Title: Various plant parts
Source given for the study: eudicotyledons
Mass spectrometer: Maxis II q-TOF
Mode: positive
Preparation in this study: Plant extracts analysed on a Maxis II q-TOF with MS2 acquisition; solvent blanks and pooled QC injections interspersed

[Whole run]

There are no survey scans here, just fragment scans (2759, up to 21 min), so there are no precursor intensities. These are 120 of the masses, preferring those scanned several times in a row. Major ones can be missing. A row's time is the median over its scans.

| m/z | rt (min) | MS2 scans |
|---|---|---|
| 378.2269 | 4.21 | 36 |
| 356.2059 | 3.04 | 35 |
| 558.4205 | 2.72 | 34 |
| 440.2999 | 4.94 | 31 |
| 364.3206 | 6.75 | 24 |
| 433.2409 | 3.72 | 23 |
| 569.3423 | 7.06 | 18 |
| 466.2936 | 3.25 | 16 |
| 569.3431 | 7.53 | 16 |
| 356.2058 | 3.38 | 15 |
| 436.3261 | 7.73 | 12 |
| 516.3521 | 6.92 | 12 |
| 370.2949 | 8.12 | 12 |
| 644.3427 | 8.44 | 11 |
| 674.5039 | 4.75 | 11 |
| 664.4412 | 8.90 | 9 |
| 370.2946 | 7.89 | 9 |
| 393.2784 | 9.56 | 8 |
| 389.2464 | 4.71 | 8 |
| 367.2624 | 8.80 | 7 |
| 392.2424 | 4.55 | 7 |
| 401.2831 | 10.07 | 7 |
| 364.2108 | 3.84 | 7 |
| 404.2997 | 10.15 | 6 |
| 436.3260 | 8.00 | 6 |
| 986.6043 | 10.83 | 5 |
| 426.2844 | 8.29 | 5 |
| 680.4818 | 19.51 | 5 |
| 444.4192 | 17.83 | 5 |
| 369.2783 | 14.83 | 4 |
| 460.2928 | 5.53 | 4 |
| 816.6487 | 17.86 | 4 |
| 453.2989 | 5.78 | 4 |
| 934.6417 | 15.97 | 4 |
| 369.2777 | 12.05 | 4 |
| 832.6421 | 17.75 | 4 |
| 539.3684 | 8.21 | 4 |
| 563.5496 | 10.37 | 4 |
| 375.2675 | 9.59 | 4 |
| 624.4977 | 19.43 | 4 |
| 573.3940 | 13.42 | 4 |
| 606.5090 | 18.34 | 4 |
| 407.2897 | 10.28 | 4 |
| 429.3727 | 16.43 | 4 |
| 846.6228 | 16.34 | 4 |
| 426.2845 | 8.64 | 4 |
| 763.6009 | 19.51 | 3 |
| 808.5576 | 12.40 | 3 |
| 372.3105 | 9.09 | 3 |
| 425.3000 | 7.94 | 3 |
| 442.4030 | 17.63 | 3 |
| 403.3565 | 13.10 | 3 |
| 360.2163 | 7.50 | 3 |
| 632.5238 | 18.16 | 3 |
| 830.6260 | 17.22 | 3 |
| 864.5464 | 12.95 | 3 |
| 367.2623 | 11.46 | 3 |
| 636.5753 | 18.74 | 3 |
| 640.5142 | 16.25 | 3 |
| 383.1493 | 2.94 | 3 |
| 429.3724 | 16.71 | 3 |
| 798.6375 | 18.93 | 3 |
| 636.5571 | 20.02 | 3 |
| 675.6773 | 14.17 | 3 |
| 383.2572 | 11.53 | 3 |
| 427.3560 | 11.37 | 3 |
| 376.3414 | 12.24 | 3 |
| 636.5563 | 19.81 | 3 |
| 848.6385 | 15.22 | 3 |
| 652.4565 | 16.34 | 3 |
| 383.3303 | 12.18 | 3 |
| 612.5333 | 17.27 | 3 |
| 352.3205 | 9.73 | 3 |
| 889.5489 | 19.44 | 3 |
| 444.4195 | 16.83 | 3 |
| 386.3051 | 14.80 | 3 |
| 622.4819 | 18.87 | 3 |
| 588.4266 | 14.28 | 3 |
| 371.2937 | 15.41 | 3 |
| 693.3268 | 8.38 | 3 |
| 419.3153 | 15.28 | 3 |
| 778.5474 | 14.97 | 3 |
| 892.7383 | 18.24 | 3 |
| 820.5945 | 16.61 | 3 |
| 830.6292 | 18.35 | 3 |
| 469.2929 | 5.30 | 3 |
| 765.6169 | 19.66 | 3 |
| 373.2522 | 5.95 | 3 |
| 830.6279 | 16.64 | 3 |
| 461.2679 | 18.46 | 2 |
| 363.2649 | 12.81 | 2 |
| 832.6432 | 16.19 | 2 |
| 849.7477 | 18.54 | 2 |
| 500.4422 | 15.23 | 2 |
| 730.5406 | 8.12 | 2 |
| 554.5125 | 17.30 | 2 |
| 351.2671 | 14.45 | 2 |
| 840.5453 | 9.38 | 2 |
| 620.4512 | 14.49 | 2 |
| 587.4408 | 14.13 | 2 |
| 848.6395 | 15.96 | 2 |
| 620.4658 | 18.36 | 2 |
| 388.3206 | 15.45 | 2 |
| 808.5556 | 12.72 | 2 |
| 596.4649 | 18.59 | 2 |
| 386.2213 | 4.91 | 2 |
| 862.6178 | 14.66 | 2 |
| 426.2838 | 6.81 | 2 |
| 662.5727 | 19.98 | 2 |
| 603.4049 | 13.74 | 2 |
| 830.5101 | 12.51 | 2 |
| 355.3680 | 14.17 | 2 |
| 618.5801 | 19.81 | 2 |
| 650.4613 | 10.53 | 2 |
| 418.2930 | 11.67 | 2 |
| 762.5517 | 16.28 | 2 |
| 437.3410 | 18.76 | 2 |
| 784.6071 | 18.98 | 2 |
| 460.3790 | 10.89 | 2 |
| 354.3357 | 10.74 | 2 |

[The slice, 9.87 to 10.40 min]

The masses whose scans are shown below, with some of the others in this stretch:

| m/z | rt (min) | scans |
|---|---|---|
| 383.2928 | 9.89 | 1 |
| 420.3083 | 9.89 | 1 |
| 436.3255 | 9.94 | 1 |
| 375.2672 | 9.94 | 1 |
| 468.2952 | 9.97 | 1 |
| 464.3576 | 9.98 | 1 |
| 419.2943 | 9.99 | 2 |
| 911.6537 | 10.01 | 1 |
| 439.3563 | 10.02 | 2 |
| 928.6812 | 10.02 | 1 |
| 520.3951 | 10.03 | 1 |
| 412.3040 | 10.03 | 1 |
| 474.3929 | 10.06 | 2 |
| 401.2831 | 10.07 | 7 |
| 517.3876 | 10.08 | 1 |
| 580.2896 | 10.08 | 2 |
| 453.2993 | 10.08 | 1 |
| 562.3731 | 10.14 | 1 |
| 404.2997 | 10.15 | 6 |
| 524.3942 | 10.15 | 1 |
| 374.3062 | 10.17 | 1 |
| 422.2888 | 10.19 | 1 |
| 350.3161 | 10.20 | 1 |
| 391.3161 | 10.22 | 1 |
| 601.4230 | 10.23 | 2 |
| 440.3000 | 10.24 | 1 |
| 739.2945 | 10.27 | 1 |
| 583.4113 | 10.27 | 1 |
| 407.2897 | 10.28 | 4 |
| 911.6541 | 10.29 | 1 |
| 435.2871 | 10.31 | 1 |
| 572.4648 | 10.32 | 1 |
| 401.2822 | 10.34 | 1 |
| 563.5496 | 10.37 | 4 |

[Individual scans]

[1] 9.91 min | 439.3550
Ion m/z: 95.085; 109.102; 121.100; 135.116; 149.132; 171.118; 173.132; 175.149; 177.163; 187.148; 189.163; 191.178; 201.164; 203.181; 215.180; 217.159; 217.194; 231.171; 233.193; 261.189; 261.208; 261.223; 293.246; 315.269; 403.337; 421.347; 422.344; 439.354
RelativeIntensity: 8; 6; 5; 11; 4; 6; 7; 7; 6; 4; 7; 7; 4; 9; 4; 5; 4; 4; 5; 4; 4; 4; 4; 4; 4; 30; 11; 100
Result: The ion is C30H47O2+.
Annotated peaks: m/z 95.085 C7H11+; m/z 109.102 C8H13+; m/z 177.163 C13H21+; m/z 187.148 C14H19+; m/z 189.163 C14H21+; m/z 191.178 C14H23+; m/z 217.159 C15H21O+; m/z 217.194 C16H25+; m/z 293.246 C19H33O2+; m/z 421.347 C30H45O+ (H2O lost); m/z 439.354 C30H47O2+ precursor

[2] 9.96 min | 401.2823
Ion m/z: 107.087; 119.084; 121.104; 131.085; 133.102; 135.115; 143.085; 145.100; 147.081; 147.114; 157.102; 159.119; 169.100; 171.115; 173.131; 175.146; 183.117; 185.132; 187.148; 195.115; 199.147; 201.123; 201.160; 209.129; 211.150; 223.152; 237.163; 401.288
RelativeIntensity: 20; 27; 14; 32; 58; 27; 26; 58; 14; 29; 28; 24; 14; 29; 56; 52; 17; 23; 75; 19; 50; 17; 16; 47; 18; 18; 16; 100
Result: Low-mass fragments fit 169.100 C13H13+, 145.100 C11H13+, 143.085 C11H11+, 131.085 C10H11+. No formula scored well. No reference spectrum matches.

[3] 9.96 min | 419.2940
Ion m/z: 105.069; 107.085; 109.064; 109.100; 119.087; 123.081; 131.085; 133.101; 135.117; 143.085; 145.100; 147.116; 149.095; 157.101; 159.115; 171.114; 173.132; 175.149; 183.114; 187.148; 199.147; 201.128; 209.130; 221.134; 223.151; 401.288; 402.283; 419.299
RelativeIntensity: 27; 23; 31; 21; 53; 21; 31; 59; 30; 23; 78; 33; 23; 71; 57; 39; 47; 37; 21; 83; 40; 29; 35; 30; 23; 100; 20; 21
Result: The ion is C29H39O2+.
Annotated peaks: m/z 105.069 C8H9+; m/z 107.085 C8H11+; m/z 109.064 C7H9O+; m/z 109.100 C8H13+; m/z 123.081 C8H11O+; m/z 131.085 C10H11+; m/z 143.085 C11H11+; m/z 145.100 C11H13+; m/z 149.095 C10H13O+; m/z 157.101 C12H13+; m/z 159.115 C12H15+; m/z 187.148 C14H19+; m/z 199.147 C15H19+; m/z 201.128 C14H17O+

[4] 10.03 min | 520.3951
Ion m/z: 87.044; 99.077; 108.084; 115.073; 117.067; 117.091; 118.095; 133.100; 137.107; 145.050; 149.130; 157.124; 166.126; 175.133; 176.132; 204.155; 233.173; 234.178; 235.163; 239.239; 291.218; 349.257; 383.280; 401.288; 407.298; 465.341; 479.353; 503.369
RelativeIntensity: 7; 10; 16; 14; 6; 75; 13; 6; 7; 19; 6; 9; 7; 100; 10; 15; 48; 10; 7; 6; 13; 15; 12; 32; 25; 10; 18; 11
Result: Precursor loses NH3 to 503.369. Tentative formulas, best first: C26H54N3O7+, score 0.55; C27H50N7O3+, score 0.45. Assuming C26H54N3O7+: fragment formulas: 503.369 C26H51N2O7+, 407.298 C21H43O7+, 401.288 C22H41O6+, 349.257 C18H37O6+, 175.133 C9H19O3+, 137.107 C8H13N2+, 117.091 C6H13O2+, 87.044 C4H7O2+. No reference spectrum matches.

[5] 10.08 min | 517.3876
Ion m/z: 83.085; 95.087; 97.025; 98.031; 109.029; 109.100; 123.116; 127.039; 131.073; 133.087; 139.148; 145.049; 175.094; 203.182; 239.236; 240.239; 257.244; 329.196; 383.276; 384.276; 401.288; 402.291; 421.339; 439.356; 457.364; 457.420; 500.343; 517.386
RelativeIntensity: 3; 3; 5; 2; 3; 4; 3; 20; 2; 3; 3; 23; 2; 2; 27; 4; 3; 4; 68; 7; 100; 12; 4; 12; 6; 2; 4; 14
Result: Ion formula probably C32H53O5+.
Annotated peaks: m/z 127.039 C6H7O3+; m/z 145.049 C6H9O4+; m/z 239.236 C16H31O+; m/z 383.276 C22H39O5+; m/z 439.356 C30H47O2+ (C2H6O3 lost); m/z 457.364 C30H49O3+ (C2H4O2 lost); m/z 517.386 C32H53O5+ precursor

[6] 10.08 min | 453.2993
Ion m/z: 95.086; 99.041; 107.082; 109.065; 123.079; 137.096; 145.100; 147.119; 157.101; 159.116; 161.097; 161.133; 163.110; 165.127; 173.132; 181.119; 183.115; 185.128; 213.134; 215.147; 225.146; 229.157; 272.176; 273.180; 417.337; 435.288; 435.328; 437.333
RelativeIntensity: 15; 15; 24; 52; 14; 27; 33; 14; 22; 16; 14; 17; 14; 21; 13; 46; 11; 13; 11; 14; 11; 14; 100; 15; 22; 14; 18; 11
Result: Ion formula probably C29H41O4+.

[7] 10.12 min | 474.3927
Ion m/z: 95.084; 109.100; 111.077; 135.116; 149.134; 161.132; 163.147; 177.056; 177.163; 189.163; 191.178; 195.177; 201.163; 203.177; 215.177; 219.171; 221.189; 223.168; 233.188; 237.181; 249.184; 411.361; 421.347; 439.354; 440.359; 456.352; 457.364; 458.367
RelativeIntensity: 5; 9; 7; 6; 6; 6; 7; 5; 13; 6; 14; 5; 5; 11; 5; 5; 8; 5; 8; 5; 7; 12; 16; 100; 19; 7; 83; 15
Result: Likely formula C30H48O3 ([M+NH4]+, ion C30H52NO3+).
Annotated peaks: m/z 109.100 C8H13+; m/z 163.147 C12H19+; m/z 177.163 C13H21+; m/z 189.163 C14H21+; m/z 191.178 C14H23+; m/z 201.163 C15H21+; m/z 221.189 C15H25O+; m/z 223.168 C14H23O2+; m/z 249.184 C16H25O2+; m/z 411.361 C29H47O+ (CH5NO2 lost); m/z 421.347 C30H45O+ (2 H2O + NH3 lost); m/z 439.354 C30H47O2+ (H2O + NH3 lost)

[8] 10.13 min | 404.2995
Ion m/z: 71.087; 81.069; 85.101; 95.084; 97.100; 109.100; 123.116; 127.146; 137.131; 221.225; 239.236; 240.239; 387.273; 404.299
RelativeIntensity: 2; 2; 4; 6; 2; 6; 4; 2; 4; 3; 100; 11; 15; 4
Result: Likely formula C21H38O6 ([M+NH4]+, ion C21H42NO6+).
Annotated peaks: m/z 95.084 C7H11+; m/z 109.100 C8H13+; m/z 137.131 C10H17+; m/z 239.236 C16H31O+; m/z 387.273 C21H39O6+ (NH3 lost); m/z 404.299 C21H42NO6+ precursor

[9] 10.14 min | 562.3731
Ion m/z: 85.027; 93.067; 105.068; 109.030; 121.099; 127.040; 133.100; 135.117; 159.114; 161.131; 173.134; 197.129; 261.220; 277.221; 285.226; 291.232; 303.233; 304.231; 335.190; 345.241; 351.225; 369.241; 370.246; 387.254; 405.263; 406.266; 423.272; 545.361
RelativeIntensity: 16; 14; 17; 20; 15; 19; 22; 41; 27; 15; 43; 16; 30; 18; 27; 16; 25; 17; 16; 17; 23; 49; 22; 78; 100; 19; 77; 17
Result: The ion is C32H52NO7+.

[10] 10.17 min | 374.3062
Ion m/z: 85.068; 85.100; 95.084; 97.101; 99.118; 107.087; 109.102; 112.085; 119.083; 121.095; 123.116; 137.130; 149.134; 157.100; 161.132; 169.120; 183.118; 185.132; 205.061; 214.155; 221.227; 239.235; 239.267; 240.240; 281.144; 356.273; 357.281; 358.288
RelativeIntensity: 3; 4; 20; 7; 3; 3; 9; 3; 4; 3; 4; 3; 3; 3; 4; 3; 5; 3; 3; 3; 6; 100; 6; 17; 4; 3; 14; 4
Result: Low-mass fragments fit 109.102 C8H13+, 97.101 C7H13+, 95.084 C7H11+. Tentative formulas, best first: C24H40NO2+, score 0.43. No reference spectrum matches.

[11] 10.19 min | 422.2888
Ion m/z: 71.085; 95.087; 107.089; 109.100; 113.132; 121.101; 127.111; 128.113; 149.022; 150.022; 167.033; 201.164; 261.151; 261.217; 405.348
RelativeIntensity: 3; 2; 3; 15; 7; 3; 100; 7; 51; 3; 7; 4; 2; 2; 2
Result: Ion formula probably C24H40NO5+.
Annotated peaks: m/z 109.100 C8H13+; m/z 113.132 C8H17+; m/z 127.111 C8H15O+; m/z 149.022 C8H5O3+; m/z 167.033 C8H7O4+

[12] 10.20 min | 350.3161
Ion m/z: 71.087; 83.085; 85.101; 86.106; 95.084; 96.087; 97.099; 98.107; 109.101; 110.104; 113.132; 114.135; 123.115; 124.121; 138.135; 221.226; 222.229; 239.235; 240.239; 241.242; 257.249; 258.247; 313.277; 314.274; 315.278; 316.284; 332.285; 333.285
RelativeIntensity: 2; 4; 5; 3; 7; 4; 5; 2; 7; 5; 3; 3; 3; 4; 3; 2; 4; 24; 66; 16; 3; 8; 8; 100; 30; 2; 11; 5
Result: Low-mass fragments fit 109.101 C8H13+, 85.101 C6H13+. No formula scored well. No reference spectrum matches.

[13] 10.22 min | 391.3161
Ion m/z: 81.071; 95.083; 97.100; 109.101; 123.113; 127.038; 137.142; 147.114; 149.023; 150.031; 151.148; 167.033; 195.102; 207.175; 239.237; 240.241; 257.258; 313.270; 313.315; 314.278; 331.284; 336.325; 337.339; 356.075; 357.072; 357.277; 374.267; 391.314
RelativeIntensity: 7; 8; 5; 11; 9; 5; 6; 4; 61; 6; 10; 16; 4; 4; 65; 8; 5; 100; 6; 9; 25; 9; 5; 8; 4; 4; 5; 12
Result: Low-mass fragments fit 151.148 C11H19+, 109.101 C8H13+. No formula scored well. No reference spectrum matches.

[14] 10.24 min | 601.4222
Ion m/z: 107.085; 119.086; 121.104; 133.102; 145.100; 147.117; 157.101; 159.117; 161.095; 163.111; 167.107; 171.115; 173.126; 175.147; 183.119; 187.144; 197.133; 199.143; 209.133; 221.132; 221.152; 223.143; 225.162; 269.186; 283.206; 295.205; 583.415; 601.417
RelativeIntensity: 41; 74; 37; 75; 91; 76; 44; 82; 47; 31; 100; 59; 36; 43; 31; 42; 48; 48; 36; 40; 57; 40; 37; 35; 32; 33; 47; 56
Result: Low-mass fragments fit 171.115 C13H15+, 167.107 C10H15O2+, 163.111 C11H15O+, 159.117 C12H15+, 157.101 C12H13+, 107.085 C8H11+. No formula scored well. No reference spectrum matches.

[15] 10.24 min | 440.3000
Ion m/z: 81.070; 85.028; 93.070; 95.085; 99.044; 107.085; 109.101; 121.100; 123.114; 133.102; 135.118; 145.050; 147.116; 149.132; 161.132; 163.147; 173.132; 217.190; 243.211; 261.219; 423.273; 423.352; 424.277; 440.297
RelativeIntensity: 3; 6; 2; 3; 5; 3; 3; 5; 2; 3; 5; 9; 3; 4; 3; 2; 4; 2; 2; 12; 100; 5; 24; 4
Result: Ion formula probably C24H42NO6+.
Annotated peaks: m/z 85.028 C4H5O2+; m/z 99.044 C5H7O2+; m/z 261.219 C18H29O+; m/z 423.273 C24H39O6+ (NH3 lost); m/z 440.297 C24H42NO6+ precursor

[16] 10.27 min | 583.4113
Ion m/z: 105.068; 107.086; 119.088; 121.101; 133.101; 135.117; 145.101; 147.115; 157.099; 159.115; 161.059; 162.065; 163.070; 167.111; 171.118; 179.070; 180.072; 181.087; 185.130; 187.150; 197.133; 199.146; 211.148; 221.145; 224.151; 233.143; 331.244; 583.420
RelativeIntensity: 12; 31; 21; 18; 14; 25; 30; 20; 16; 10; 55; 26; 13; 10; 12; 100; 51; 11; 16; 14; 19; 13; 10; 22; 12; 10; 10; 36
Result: Low-mass fragments fit 145.101 C11H13+, 107.086 C8H11+. No formula scored well. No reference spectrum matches.

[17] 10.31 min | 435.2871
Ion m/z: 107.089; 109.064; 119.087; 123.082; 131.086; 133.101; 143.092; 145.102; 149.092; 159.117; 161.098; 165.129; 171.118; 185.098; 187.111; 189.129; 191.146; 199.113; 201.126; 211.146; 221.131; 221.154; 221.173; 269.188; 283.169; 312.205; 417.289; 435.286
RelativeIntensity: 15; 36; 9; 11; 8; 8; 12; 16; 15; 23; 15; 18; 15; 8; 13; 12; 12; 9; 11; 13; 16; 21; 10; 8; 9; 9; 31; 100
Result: Ion formula probably C29H39O3+. A better scan would help confirm this.

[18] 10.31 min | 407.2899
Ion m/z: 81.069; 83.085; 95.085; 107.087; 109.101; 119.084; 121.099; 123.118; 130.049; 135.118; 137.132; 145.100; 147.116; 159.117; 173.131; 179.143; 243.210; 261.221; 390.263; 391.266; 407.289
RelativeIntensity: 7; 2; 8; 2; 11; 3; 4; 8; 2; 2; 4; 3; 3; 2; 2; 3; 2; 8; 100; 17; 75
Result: Ion formula probably C23H39N2O4+.
Annotated peaks: m/z 81.069 C6H9+; m/z 95.085 C7H11+; m/z 109.101 C8H13+; m/z 137.132 C10H17+; m/z 261.221 C18H29O+; m/z 390.263 C23H36NO4+ (NH3 lost); m/z 407.289 C23H39N2O4+ precursor

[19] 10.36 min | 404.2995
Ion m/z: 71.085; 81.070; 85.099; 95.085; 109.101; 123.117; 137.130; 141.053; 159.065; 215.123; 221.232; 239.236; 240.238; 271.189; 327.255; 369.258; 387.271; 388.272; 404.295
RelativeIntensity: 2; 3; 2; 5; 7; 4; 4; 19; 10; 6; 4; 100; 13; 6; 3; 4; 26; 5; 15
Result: Likely formula C21H38O6 ([M+NH4]+, ion C21H42NO6+).
Annotated peaks: m/z 95.085 C7H11+; m/z 109.101 C8H13+; m/z 141.053 C7H9O3+; m/z 159.065 C7H11O4+; m/z 239.236 C16H31O+; m/z 271.189 C15H27O4+; m/z 387.271 C21H39O6+ (NH3 lost); m/z 404.295 C21H42NO6+ precursor

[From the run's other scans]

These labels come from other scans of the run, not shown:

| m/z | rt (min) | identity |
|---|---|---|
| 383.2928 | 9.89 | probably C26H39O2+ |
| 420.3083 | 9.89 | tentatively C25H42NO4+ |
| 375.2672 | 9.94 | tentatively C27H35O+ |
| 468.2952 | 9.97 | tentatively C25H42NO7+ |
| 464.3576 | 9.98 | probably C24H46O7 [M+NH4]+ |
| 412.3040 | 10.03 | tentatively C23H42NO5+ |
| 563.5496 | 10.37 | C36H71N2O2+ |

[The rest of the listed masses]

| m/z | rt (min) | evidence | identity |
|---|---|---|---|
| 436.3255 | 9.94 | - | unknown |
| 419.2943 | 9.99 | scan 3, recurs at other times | C29H39O2+ (perhaps background, or a peak's tail) |
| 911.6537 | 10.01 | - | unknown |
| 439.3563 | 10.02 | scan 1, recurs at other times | C30H47O2+ (perhaps background, or a peak's tail) |
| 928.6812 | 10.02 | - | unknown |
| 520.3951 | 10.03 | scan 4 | unknown |
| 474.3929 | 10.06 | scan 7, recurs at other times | probably C30H48O3 [M+NH4]+ (perhaps background, or a peak's tail) |
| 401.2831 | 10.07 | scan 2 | unknown |
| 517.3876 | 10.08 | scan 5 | tentatively C32H53O5+ |
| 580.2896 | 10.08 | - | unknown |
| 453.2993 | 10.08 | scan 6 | tentatively C29H41O4+ |
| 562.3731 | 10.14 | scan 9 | probably C32H52NO7+ |
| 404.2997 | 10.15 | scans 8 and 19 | probably C21H38O6 [M+NH4]+ |
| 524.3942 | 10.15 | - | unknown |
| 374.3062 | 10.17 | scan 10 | unknown |
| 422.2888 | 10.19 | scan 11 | tentatively C24H40NO5+ |
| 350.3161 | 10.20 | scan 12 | unknown |
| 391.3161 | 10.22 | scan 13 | unknown |
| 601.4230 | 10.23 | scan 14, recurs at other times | unknown (perhaps background, or a peak's tail) |
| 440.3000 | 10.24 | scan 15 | tentatively C24H42NO6+ |
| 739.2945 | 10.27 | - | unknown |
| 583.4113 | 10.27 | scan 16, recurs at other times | unknown (perhaps background, or a peak's tail) |
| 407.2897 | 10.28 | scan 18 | tentatively C23H39N2O4+ |
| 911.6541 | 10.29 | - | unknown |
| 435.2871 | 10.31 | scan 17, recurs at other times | tentatively C29H39O3+ (perhaps background, or a peak's tail) |
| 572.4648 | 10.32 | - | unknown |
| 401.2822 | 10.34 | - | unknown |